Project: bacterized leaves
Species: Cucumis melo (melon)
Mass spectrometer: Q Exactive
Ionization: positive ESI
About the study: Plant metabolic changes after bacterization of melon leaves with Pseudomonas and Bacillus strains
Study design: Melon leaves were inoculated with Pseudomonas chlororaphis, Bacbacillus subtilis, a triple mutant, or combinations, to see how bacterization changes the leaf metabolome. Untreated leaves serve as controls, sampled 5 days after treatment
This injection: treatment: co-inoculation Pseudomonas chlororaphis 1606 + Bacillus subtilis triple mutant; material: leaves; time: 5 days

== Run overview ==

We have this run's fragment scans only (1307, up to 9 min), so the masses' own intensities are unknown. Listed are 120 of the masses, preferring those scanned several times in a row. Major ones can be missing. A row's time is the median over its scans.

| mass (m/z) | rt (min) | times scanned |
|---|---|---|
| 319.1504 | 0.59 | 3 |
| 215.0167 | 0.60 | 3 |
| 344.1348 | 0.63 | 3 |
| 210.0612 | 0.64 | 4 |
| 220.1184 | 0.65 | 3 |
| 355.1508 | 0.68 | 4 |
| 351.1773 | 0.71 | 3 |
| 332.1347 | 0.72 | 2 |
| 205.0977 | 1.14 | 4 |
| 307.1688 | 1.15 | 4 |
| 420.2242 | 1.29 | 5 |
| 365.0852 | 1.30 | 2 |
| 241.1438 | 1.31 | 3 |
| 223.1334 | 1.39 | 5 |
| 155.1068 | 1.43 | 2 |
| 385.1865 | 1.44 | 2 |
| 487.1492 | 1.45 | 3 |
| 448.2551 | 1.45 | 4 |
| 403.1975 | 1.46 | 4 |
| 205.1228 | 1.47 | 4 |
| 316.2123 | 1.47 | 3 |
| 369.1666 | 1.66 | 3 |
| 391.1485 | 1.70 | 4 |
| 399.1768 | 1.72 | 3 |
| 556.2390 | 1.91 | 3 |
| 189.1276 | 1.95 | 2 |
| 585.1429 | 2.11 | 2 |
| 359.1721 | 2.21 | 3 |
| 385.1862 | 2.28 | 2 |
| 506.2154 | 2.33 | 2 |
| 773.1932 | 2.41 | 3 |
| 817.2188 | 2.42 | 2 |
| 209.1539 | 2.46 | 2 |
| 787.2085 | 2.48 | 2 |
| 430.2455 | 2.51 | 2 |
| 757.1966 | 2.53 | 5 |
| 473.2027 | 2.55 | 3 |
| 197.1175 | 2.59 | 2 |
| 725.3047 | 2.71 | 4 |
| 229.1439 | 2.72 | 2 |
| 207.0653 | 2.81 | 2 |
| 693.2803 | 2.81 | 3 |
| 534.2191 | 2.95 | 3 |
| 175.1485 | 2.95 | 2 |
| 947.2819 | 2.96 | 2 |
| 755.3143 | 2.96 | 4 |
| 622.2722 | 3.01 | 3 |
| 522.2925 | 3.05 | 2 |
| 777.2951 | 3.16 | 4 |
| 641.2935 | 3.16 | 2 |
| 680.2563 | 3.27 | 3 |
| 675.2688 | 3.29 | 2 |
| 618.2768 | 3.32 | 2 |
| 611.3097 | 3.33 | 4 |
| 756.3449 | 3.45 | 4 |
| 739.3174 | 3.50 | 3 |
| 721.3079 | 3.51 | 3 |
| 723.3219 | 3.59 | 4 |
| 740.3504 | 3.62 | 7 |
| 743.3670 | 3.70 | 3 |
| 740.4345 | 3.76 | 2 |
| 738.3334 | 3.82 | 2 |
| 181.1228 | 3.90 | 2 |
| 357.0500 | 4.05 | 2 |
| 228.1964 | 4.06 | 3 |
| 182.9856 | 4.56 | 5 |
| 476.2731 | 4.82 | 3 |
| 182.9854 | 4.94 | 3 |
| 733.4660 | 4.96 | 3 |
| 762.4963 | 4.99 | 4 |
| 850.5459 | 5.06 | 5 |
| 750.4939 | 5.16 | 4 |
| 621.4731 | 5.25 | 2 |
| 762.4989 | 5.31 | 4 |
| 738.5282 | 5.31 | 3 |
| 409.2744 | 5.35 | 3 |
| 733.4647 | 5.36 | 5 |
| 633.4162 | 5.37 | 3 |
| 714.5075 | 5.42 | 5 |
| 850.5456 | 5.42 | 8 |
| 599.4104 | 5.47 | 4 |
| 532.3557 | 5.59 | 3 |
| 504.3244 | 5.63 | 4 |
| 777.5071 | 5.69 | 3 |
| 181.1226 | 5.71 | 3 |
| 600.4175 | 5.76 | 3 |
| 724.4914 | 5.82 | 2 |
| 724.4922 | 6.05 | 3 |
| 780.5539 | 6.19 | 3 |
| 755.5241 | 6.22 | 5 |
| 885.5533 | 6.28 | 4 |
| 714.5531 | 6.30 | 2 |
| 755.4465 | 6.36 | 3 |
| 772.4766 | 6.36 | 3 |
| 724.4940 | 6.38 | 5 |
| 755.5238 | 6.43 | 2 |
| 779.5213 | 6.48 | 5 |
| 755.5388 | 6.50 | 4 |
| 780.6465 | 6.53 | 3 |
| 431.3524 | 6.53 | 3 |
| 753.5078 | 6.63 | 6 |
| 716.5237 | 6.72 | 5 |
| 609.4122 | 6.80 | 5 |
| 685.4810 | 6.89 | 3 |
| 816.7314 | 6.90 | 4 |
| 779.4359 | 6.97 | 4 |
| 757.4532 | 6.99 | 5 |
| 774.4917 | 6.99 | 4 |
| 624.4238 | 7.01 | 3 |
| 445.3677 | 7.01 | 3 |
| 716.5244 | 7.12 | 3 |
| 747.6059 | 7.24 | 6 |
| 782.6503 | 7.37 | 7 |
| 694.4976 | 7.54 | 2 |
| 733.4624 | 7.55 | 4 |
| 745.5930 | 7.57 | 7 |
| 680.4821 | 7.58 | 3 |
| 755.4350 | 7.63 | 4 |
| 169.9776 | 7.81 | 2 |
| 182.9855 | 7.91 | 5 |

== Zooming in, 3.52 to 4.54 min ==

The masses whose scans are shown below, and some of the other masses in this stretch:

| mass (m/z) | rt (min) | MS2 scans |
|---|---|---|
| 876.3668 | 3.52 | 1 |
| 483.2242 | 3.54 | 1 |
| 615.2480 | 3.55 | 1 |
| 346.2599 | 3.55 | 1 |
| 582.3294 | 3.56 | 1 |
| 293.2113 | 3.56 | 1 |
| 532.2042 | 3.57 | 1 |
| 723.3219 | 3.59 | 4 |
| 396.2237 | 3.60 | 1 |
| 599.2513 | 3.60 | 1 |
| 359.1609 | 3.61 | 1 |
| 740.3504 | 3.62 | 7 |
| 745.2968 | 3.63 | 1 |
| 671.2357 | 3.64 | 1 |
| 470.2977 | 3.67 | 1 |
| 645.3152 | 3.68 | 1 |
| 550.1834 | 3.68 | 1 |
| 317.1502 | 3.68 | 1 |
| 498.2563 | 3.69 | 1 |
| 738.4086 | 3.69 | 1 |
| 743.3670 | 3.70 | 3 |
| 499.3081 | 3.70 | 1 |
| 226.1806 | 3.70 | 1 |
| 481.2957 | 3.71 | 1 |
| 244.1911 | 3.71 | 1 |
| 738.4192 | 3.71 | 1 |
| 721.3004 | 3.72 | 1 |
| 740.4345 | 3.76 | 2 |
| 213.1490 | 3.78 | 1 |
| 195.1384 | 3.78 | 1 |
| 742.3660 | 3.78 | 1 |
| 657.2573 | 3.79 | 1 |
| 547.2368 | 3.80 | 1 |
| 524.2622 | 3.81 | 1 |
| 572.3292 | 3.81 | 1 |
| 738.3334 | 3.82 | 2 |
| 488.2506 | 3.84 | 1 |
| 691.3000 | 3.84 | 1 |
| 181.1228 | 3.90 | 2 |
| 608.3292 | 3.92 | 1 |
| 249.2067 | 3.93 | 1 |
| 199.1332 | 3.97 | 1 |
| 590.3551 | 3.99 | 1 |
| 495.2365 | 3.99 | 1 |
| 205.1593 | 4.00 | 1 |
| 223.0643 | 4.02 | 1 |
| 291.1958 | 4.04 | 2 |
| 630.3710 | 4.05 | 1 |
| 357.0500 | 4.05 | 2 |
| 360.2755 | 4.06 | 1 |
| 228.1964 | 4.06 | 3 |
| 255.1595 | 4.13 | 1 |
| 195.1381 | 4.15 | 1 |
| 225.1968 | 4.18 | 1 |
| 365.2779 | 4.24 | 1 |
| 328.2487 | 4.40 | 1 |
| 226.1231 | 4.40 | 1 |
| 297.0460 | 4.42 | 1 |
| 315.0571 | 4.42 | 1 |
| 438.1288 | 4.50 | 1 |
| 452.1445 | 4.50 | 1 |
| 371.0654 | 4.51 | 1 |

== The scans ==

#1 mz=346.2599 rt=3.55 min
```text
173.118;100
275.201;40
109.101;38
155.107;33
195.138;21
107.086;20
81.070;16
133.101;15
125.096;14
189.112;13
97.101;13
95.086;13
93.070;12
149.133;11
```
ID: C18H36NO5+; most likely C18H32O5 as [M+NH4]+. No structure assigned. Likely class: Fatty Acyls.
Annotated peaks:
m/z 275.201 C18H27O2+
m/z 189.112 C9H17O4+ (C9H19NO lost)
m/z 173.118 C9H17O3+ (C9H19NO2 lost)
m/z 155.107 C9H15O2+ (C9H21NO3 lost)
m/z 149.133 C11H17+
m/z 133.101 C10H13+
m/z 125.096 C8H13O+
m/z 109.101 C8H13+
m/z 107.086 C8H11+
m/z 97.101 C7H13+
m/z 95.086 C7H11+
m/z 93.070 C7H9+
m/z 81.070 C6H9+

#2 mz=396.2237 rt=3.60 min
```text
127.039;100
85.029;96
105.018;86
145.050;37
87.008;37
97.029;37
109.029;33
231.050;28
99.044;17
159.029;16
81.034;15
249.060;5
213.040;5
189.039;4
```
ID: C17H34NO9+; most likely C17H30O9 as [M+NH4]+. No structure assigned.
Structure candidates for C17H30O9 [M+NH4]+, most likely first:
CCCCCCCCOC1OC(COC(=O)CC(=O)O)C(O)C(O)C1O (in silico) (17%)
not listed (83%)
Annotated peaks:
m/z 213.040 C9H9O6+
m/z 189.039 C7H9O6+
m/z 159.029 C6H7O5+
m/z 145.050 C6H9O4+
m/z 127.039 C6H7O3+
m/z 109.029 C6H5O2+
m/z 105.018 C3H5O4+
m/z 99.044 C5H7O2+
m/z 97.029 C5H5O2+
m/z 87.008 C3H3O3+
m/z 85.029 C4H5O2+
m/z 81.034 C5H5O+

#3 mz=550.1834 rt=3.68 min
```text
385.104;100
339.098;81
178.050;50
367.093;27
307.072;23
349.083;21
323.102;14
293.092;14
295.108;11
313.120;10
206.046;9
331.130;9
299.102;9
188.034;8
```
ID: C28H28N3O9+; most likely C28H27N3O9 as [M+H]+. No structure assigned.
Annotated peaks:
m/z 385.104 C19H17N2O7+ (C9H11NO2 lost)
m/z 367.093 C19H15N2O6+ (C9H13NO3 lost)
m/z 349.083 C19H13N2O5+
m/z 339.098 C18H15N2O5+
m/z 331.130 C17H19N2O5+
m/z 323.102 C18H15N2O4+
m/z 313.120 C17H17N2O4+
m/z 307.072 C17H11N2O4+
m/z 299.102 C16H15N2O4+
m/z 295.108 C17H15N2O3+
m/z 293.092 C17H13N2O3+
m/z 206.046 C10H8NO4+
m/z 188.034 C10H6NO3+
m/z 178.050 C9H8NO3+

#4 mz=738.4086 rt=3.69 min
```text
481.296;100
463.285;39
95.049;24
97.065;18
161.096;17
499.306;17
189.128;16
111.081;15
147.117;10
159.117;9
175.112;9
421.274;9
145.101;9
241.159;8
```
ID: C38H56O13, seen as [M+NH4]+. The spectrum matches Cucurbitacin B 2-O-beta-D-glucoside, CC(=O)OC(C)(C)C=CC(=O)C(C)(O)C1C(O)CC2(C)C3CC=C4C(CC(OC5OC(CO)C(O)C(O)C5O)C(=O)C4(C)C)C3(C)C(=O)CC12C (MSI level 2). Isomers are not excluded. (Lipids and lipid-like molecules / Steroids and steroid derivatives).
Annotated peaks:
m/z 481.296 C30H41O5+
m/z 421.274 C28H37O3+
m/z 241.159 C17H21O+
m/z 189.128 C13H17O+
m/z 175.112 C12H15O+
m/z 161.096 C11H13O+
m/z 159.117 C12H15+
m/z 147.117 C11H15+
m/z 145.101 C11H13+
m/z 111.081 C7H11O+
m/z 97.065 C6H9O+
m/z 95.049 C6H7O+

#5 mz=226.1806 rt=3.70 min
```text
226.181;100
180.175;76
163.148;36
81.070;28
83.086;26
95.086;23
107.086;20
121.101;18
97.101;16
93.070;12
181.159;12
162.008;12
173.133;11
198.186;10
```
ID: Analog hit: Brassylic acid | O=C(O)CCCCCCCCCCCC(=O)O | [M+H-H2O]+ | delta -0.9840 | +HN -O. (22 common, 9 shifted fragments) Ion formula C13H24NO2+. Reads as O replaced by NH (such as acid to amide). Treat the relationship as a lead only.
Annotated peaks:
m/z 226.181 C13H24NO2+ precursor
m/z 181.159 C12H21O+ (CH3NO lost)
m/z 180.175 C12H22N+ (CH2O2 lost)
m/z 173.133 C13H17+ (2 H2O + NH3 lost)
m/z 163.148 C12H19+ (CH5NO2 lost)
m/z 121.101 C9H13+ (C4H11NO2 lost)
m/z 107.086 C8H11+ (C5H13NO2 lost)
m/z 97.101 C7H13+ (C6H11NO2 lost)
m/z 95.086 C7H11+ (C6H13NO2 lost)
m/z 93.070 C7H9+ (C6H15NO2 lost)
m/z 83.086 C6H11+ (C7H13NO2 lost)
m/z 81.070 C6H9+ (C7H15NO2 lost)

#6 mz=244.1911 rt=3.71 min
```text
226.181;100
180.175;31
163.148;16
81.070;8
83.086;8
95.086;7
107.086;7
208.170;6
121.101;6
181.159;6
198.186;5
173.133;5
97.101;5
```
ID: C13H26NO3+; most likely C13H25NO3 as [M+H]+. No structure assigned. Likely class: Fatty Acyls.
Structure candidates for C13H25NO3 [M+H]+, most likely first:
13-amino-13-oxotridecanoic acid, NC(=O)CCCCCCCCCCCC(=O)O (in silico) (21%)
not listed (79%)
Annotated peaks:
m/z 226.181 C13H24NO2+ (H2O lost)
m/z 208.170 C13H22NO+ (2 H2O lost)
m/z 198.186 C12H24NO+ (CH2O2 lost)
m/z 181.159 C12H21O+ (CH5NO2 lost)
m/z 180.175 C12H22N+ (CH2O2 + H2O lost)
m/z 173.133 C13H17+
m/z 163.148 C12H19+
m/z 121.101 C9H13+
m/z 107.086 C8H11+
m/z 97.101 C7H13+ (C6H13NO3 lost)
m/z 95.086 C7H11+ (C6H15NO3 lost)
m/z 83.086 C6H11+ (C7H15NO3 lost)
m/z 81.070 C6H9+ (C7H17NO3 lost)

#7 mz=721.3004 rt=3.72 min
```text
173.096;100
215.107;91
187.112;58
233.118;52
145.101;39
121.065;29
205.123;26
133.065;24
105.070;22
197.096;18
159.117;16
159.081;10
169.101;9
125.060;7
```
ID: Low-mass fragments fit 169.101 C13H13+, 159.117 C12H15+, 145.101 C11H13+, 125.060 C7H9O2+, 121.065 C8H9O+, 105.070 C8H9+. Tentative formulas, best first: C43H45O10+ 0.14. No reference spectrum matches.

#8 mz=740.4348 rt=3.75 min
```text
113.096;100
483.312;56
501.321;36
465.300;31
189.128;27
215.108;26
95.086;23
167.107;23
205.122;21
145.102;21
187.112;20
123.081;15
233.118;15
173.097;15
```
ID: Low-mass fragments fit 145.102 C11H13+, 123.081 C8H11O+, 113.096 C7H13O+, 95.086 C7H11+. Tentative formulas, best first: C40H63NNaO10+ 0.21. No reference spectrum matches.

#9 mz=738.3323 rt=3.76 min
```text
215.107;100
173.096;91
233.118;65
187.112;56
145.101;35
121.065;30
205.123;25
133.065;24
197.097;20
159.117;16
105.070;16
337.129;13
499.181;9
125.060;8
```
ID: Low-mass fragments fit 159.117 C12H15+, 145.101 C11H13+, 125.060 C7H9O2+, 121.065 C8H9O+, 105.070 C8H9+. Tentative formulas, best first: C29H57NO18P+ 0.29; C36H52NO15+ 0.09; C34H53NNaO15+ 0.08. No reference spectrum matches.

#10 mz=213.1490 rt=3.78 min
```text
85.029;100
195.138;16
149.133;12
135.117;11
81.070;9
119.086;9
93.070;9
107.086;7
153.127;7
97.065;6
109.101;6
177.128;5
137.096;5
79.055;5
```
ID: Composition C12H21O3+; not identified further.
Annotated peaks:
m/z 195.138 C12H19O2+ (H2O lost)
m/z 177.128 C12H17O+ (2 H2O lost)
m/z 153.127 C10H17O+ (C2H4O2 lost)
m/z 149.133 C11H17+ (CH2O2 + H2O lost)
m/z 137.096 C9H13O+ (C3H8O2 lost)
m/z 135.117 C10H15+ (C2H6O3 lost)
m/z 119.086 C9H11+
m/z 109.101 C8H13+ (C4H8O3 lost)
m/z 107.086 C8H11+ (C4H10O3 lost)
m/z 97.065 C6H9O+ (C6H12O2 lost)
m/z 93.070 C7H9+ (C5H12O3 lost)
m/z 85.029 C4H5O2+ (C8H16O lost)
m/z 81.070 C6H9+ (C6H12O3 lost)
m/z 79.055 C6H7+ (C6H14O3 lost)

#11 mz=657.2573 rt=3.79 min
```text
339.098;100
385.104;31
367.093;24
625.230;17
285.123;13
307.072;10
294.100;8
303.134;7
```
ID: Tentative composition C35H37N4O9+. Likely class: Tetrapyrroles and derivatives.
Annotated peaks:
m/z 625.230 C34H33N4O8+ (CH4O lost)
m/z 385.104 C19H17N2O7+
m/z 367.093 C19H15N2O6+
m/z 339.098 C18H15N2O5+
m/z 307.072 C17H11N2O4+
m/z 303.134 C16H19N2O4+
m/z 285.123 C16H17N2O3+

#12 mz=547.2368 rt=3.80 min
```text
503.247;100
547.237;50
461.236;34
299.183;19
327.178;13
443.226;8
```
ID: Tentative composition C23H40NaO13+.
Annotated peaks:
m/z 547.237 C23H40NaO13+ precursor
m/z 503.247 C22H40NaO11+ (CO2 lost)
m/z 461.236 C20H38NaO10+ (C3H2O3 lost)
m/z 443.226 C20H36NaO9+ (C3H4O4 lost)
m/z 327.178 C15H28NaO6+
m/z 299.183 C14H28NaO5+

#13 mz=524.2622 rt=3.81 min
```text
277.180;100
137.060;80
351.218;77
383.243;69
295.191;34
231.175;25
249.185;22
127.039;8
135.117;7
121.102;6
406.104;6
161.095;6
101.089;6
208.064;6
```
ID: Mass differences fit C2H8NO4P to 383.243. Low-mass fragments fit 135.117 C10H15+, 121.102 C9H13+. No formula scored well. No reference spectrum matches.

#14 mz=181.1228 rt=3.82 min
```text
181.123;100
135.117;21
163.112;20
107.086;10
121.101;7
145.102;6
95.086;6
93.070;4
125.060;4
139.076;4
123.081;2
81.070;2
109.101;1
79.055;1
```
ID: [M+H]+, C11H16O2, CC1(C)CCCC2(C)OC(=O)C=C12, Dihydroactinidiolide [level 2]. Class: Organoheterocyclic compounds > Benzofurans.
Annotated peaks:
m/z 181.123 C11H17O2+ precursor
m/z 163.112 C11H15O+ (H2O lost)
m/z 145.102 C11H13+ (2 H2O lost)
m/z 139.076 C8H11O2+ (C3H6 lost)
m/z 135.117 C10H15+ (CH2O2 lost)
m/z 125.060 C7H9O2+ (C4H8 lost)
m/z 123.081 C8H11O+ (C3H6O lost)
m/z 121.101 C9H13+ (C2H4O2 lost)
m/z 109.101 C8H13+ (C3H4O2 lost)
m/z 107.086 C8H11+ (C3H6O2 lost)
m/z 95.086 C7H11+ (C4H6O2 lost)
m/z 93.070 C7H9+ (C4H8O2 lost)
m/z 81.070 C6H9+ (C5H8O2 lost)
m/z 79.055 C6H7+ (C5H10O2 lost)

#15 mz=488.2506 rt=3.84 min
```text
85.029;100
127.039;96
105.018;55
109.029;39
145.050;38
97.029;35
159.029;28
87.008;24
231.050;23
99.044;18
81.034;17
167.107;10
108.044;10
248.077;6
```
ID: C23H38NO10+; most likely C23H34O10 as [M+NH4]+. No structure assigned.
Structure candidates for C23H34O10 [M+NH4]+, most likely first:
CC(C)(C)c1cc(OC2OC(COC(=O)CC(=O)O)C(O)C(O)C2O)cc(C(C)(C)C)c1O (in silico) (10%)
not listed (90%)
Annotated peaks:
m/z 248.077 C9H14NO7+
m/z 231.050 C9H11O7+
m/z 167.107 C10H15O2+
m/z 159.029 C6H7O5+
m/z 145.050 C6H9O4+
m/z 127.039 C6H7O3+
m/z 109.029 C6H5O2+
m/z 105.018 C3H5O4+
m/z 99.044 C5H7O2+
m/z 97.029 C5H5O2+
m/z 87.008 C3H3O3+
m/z 85.029 C4H5O2+
m/z 81.034 C5H5O+

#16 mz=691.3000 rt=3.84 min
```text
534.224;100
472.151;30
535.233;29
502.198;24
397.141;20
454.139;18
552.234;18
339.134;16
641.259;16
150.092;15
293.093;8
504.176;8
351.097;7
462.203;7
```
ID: Tentative composition C36H43N4O10+.
Annotated peaks:
m/z 641.259 C35H37N4O8+
m/z 552.234 C29H34N3O8+ (C7H9NO2 lost)
m/z 535.233 C31H35O8+ (C5H8N4O2 lost)
m/z 534.224 C29H32N3O7+ (C7H11NO3 lost)
m/z 504.176 C27H26N3O7+ (C9H17NO3 lost)
m/z 502.198 C28H28N3O6+ (C8H15NO4 lost)
m/z 472.151 C26H22N3O6+
m/z 462.203 C26H28N3O5+
m/z 454.139 C26H20N3O5+
m/z 397.141 C21H21N2O6+
m/z 351.097 C19H15N2O5+
m/z 339.134 C19H19N2O4+
m/z 150.092 C9H12NO+

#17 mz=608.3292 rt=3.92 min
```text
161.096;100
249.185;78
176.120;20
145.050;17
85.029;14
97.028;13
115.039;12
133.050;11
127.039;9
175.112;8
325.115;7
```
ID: Tentative formulas, best first: C28H50NO13+ 0.82. If right, neutral C28H46O13, [M+NH4]+. If C28H50NO13+: fragments: 325.115 C12H21O10+, 249.185 C16H25O2+, 175.112 C12H15O+, 161.096 C11H13O+, 145.050 C6H9O4+, 133.050 C5H9O4+, 127.039 C6H7O3+, 115.039 C5H7O3+, 97.028 C5H5O2+, 85.029 C4H5O2+. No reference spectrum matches.

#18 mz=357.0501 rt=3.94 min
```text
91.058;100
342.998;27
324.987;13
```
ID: Tentative formulas, best first: C12H13N4O7S+ 0.18; C15H18ClN2O2S2+ 0.09. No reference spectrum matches.

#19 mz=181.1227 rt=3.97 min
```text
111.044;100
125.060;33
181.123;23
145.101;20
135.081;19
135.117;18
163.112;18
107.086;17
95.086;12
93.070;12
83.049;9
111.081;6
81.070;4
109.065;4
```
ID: Composition C11H17O2+; not identified further.
Annotated peaks:
m/z 181.123 C11H17O2+ precursor
m/z 163.112 C11H15O+ (H2O lost)
m/z 145.101 C11H13+ (2 H2O lost)
m/z 135.117 C10H15+ (CH2O2 lost)
m/z 135.081 C9H11O+ (C2H6O lost)
m/z 125.060 C7H9O2+ (C4H8 lost)
m/z 111.081 C7H11O+ (C4H6O lost)
m/z 111.044 C6H7O2+ (C5H10 lost)
m/z 109.065 C7H9O+ (C4H8O lost)
m/z 107.086 C8H11+ (C3H6O2 lost)
m/z 95.086 C7H11+ (C4H6O2 lost)
m/z 93.070 C7H9+ (C4H8O2 lost)
m/z 83.049 C5H7O+ (C6H10O lost)
m/z 81.070 C6H9+ (C5H8O2 lost)

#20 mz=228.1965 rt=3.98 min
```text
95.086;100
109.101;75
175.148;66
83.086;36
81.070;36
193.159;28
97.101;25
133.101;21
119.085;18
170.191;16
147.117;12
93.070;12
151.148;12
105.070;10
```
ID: Composition C13H26NO2+; not identified further. Likely class: Fatty Acyls.
Annotated peaks:
m/z 193.159 C13H21O+ (H2O + NH3 lost)
m/z 175.148 C13H19+ (2 H2O + NH3 lost)
m/z 170.191 C11H24N+ (C2H2O2 lost)
m/z 151.148 C11H19+ (C2H7NO2 lost)
m/z 147.117 C11H15+
m/z 133.101 C10H13+
m/z 119.085 C9H11+
m/z 109.101 C8H13+ (C5H13NO2 lost)
m/z 105.070 C8H9+
m/z 97.101 C7H13+ (C6H13NO2 lost)
m/z 95.086 C7H11+ (C6H15NO2 lost)
m/z 93.070 C7H9+
m/z 83.086 C6H11+ (C7H15NO2 lost)
m/z 81.070 C6H9+ (C7H17NO2 lost)

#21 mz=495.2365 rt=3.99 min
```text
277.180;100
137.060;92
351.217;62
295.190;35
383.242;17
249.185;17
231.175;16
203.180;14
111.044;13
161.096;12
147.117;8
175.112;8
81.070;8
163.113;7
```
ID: Low-mass fragments fit 163.113 C11H15O+, 147.117 C11H15+, 81.070 C6H9+. Tentative formulas, best first: C22H40O10P+ 0.41; C27H36NaO7+ 0.14; C29H35O7+ 0.14. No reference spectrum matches.

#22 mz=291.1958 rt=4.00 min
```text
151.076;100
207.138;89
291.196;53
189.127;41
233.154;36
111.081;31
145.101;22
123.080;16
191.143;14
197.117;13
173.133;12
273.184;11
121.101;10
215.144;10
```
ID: Composition C18H27O3+; not identified further.
Annotated peaks:
m/z 291.196 C18H27O3+ precursor
m/z 273.184 C18H25O2+ (H2O lost)
m/z 233.154 C15H21O2+ (C3H6O lost)
m/z 215.144 C15H19O+ (C3H8O2 lost)
m/z 207.138 C13H19O2+ (C5H8O lost)
m/z 197.117 C11H17O3+ (C7H10 lost)
m/z 191.143 C13H19O+ (C5H8O2 lost)
m/z 189.127 C13H17O+ (C5H10O2 lost)
m/z 173.133 C13H17+ (C5H10O3 lost)
m/z 151.076 C9H11O2+ (C9H16O lost)
m/z 145.101 C11H13+ (C7H14O3 lost)
m/z 123.080 C8H11O+ (C10H16O2 lost)
m/z 121.101 C9H13+ (C9H14O3 lost)
m/z 111.081 C7H11O+ (C11H16O2 lost)

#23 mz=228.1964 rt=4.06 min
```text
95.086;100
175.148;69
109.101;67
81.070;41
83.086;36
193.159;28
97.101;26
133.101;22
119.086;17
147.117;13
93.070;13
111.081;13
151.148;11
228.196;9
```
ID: Composition C13H26NO2+; not identified further. Likely class: Fatty Acyls.
Annotated peaks:
m/z 228.196 C13H26NO2+ precursor
m/z 193.159 C13H21O+ (H2O + NH3 lost)
m/z 175.148 C13H19+ (2 H2O + NH3 lost)
m/z 151.148 C11H19+ (C2H7NO2 lost)
m/z 147.117 C11H15+
m/z 133.101 C10H13+
m/z 119.086 C9H11+
m/z 111.081 C7H11O+ (C6H15NO lost)
m/z 109.101 C8H13+ (C5H13NO2 lost)
m/z 97.101 C7H13+ (C6H13NO2 lost)
m/z 95.086 C7H11+ (C6H15NO2 lost)
m/z 93.070 C7H9+
m/z 83.086 C6H11+ (C7H15NO2 lost)
m/z 81.070 C6H9+ (C7H17NO2 lost)

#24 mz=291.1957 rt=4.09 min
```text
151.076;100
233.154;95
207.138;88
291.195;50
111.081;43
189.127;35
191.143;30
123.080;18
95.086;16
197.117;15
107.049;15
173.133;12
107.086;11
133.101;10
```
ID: Composition C18H27O3+; not identified further.
Annotated peaks:
m/z 291.195 C18H27O3+ precursor
m/z 233.154 C15H21O2+ (C3H6O lost)
m/z 207.138 C13H19O2+ (C5H8O lost)
m/z 197.117 C11H17O3+ (C7H10 lost)
m/z 191.143 C13H19O+ (C5H8O2 lost)
m/z 189.127 C13H17O+ (C5H10O2 lost)
m/z 173.133 C13H17+ (C5H10O3 lost)
m/z 151.076 C9H11O2+ (C9H16O lost)
m/z 133.101 C10H13+ (C8H14O3 lost)
m/z 123.080 C8H11O+ (C10H16O2 lost)
m/z 111.081 C7H11O+ (C11H16O2 lost)
m/z 107.086 C8H11+ (C10H16O3 lost)
m/z 107.049 C7H7O+ (C11H20O2 lost)
m/z 95.086 C7H11+ (C11H16O3 lost)

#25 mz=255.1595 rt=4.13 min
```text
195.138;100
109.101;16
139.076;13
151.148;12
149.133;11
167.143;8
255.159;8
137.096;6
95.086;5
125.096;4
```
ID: C14H23O4+; most likely C14H22O4 as [M+H]+. No structure assigned.
Annotated peaks:
m/z 255.159 C14H23O4+ precursor
m/z 195.138 C12H19O2+ (C2H4O2 lost)
m/z 167.143 C11H19O+ (C3H4O3 lost)
m/z 151.148 C11H19+ (C3H4O4 lost)
m/z 149.133 C11H17+ (C3H6O4 lost)
m/z 139.076 C8H11O2+ (C6H12O2 lost)
m/z 137.096 C9H13O+ (C5H10O3 lost)
m/z 125.096 C8H13O+ (C6H10O3 lost)
m/z 109.101 C8H13+ (C6H10O4 lost)
m/z 95.086 C7H11+ (C7H12O4 lost)

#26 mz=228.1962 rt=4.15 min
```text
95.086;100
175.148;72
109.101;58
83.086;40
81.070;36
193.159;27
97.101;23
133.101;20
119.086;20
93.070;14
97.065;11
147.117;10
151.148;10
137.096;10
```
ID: Composition C13H26NO2+; not identified further. Likely class: Fatty Acyls.
Annotated peaks:
m/z 193.159 C13H21O+ (H2O + NH3 lost)
m/z 175.148 C13H19+ (2 H2O + NH3 lost)
m/z 151.148 C11H19+ (C2H7NO2 lost)
m/z 147.117 C11H15+
m/z 133.101 C10H13+
m/z 119.086 C9H11+
m/z 109.101 C8H13+ (C5H13NO2 lost)
m/z 97.101 C7H13+ (C6H13NO2 lost)
m/z 97.065 C6H9O+ (C7H17NO lost)
m/z 95.086 C7H11+ (C6H15NO2 lost)
m/z 93.070 C7H9+
m/z 83.086 C6H11+ (C7H15NO2 lost)
m/z 81.070 C6H9+ (C7H17NO2 lost)

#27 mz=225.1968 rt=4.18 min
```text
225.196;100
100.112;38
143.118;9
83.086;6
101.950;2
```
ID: [M+H]+ of C13H24N2O: Dicyclohexylurea, O=C(NC1CCCCC1)NC1CCCCC1.
Structure candidates for C13H24N2O [M+H]+, most likely first:
Dicyclohexylurea, O=C(NC1CCCCC1)NC1CCCCC1 (97%)
not listed (3%)
Annotated peaks:
m/z 225.196 C13H25N2O+ precursor
m/z 143.118 C7H15N2O+ (*NC(=O)NC1CCCCC1)
m/z 100.112 C6H14N+ (*NC1CCCCC1)
m/z 83.086 C6H11+ (*C1CCCCC1)

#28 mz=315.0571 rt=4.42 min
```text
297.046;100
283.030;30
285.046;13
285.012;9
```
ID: Mass differences fit H2O to 297.046, CH2O to 285.046, CH4O to 283.030. Tentative formulas, best first: C9H15O12+ 0.68; C21H12ClO+ 0.11. If right, neutral C9H14O12, [M+H]+. If C9H15O12+: fragment formulas: 297.046 C9H13O11+, 285.046 C8H13O11+, 283.030 C8H11O11+. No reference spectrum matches.

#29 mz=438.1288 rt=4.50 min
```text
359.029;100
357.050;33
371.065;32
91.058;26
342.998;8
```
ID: Reads as siloxane background ion.

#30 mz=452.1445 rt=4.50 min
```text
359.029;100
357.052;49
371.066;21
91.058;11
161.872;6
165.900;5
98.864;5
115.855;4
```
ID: Reads as siloxane background ion.

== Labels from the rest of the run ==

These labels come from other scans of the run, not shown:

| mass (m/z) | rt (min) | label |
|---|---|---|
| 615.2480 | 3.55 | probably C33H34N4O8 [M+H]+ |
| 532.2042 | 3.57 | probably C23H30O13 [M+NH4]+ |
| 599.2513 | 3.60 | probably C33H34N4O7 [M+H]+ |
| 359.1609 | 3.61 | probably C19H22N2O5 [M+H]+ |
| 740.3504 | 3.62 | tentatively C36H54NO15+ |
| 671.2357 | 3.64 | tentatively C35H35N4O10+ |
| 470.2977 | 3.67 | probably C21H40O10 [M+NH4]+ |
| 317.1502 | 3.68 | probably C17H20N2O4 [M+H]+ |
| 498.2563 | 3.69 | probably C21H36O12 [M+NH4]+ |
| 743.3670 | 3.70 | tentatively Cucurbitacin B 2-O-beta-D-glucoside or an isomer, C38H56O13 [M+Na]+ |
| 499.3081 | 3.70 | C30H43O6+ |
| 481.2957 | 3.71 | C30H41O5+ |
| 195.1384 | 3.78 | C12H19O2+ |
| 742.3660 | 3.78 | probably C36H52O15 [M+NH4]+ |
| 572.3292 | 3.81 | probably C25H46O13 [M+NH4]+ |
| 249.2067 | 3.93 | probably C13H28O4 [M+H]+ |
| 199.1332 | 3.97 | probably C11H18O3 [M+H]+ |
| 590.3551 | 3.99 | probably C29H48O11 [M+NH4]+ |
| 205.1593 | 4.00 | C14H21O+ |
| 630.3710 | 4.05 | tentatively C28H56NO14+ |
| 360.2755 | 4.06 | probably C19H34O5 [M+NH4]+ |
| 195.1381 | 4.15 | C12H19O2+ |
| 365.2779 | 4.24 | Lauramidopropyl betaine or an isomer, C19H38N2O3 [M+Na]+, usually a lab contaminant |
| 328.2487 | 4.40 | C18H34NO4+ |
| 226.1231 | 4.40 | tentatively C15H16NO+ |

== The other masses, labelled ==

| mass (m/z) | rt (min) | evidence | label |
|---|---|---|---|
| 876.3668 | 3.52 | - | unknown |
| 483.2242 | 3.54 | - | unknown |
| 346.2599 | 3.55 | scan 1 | probably C18H32O5 [M+NH4]+ |
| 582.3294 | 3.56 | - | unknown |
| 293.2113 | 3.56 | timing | probably [M+H-2H2O]+ of the molecule that gives 346.2599 (C18H32O5) |
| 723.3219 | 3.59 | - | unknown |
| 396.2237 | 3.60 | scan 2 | probably C17H30O9 [M+NH4]+ |
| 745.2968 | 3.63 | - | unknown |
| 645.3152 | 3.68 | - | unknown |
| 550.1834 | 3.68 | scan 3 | probably C28H27N3O9 [M+H]+ |
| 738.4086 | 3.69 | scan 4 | putatively Cucurbitacin B 2-O-beta-D-glucoside or an isomer, C38H56O13 [M+NH4]+ |
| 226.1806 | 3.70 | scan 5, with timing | probably [M+H-H2O]+ of the molecule that gives 244.1911 (C13H25NO3) |
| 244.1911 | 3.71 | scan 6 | probably C13H25NO3 [M+H]+ |
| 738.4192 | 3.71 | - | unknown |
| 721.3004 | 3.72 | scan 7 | unknown |
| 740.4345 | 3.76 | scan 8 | unknown |
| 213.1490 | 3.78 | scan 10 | C12H21O3+ |
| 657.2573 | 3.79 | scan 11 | tentatively C35H37N4O9+ |
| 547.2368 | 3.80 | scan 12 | tentatively C23H40NaO13+ |
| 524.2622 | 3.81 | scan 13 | unknown |
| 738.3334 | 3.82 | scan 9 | unknown |
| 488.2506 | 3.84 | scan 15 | probably C23H34O10 [M+NH4]+ |
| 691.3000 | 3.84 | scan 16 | tentatively C36H43N4O10+ |
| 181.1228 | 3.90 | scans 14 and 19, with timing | putatively Dihydroactinidiolide, C11H16O2 [M+H]+, though it may just be [M+H-H2O]+ of the molecule that gives 199.1332 (C11H18O3) |
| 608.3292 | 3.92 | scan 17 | unknown |
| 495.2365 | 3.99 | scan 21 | unknown |
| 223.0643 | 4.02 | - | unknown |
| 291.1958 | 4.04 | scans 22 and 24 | C18H27O3+ |
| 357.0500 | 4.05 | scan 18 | unknown |
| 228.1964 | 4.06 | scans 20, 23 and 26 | C13H26NO2+ |
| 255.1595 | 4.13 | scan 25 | probably C14H22O4 [M+H]+ |
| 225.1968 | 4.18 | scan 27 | Dicyclohexylurea, C13H24N2O [M+H]+, usually a lab contaminant |
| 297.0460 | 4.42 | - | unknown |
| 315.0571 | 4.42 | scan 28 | unknown |
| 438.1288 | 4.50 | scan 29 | probably a siloxane background ion |
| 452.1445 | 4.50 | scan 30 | probably a siloxane background ion |
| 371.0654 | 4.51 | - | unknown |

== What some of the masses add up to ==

- At 3.55 min, 2 masses probably come from one molecule, C18H32O5: 346.2599 [M+NH4]+ and 293.2113 [M+H-2H2O]+.
- At 3.71 min, 2 masses probably come from one molecule, C13H25NO3: 244.1911 [M+H]+ and 226.1806 [M+H-H2O]+.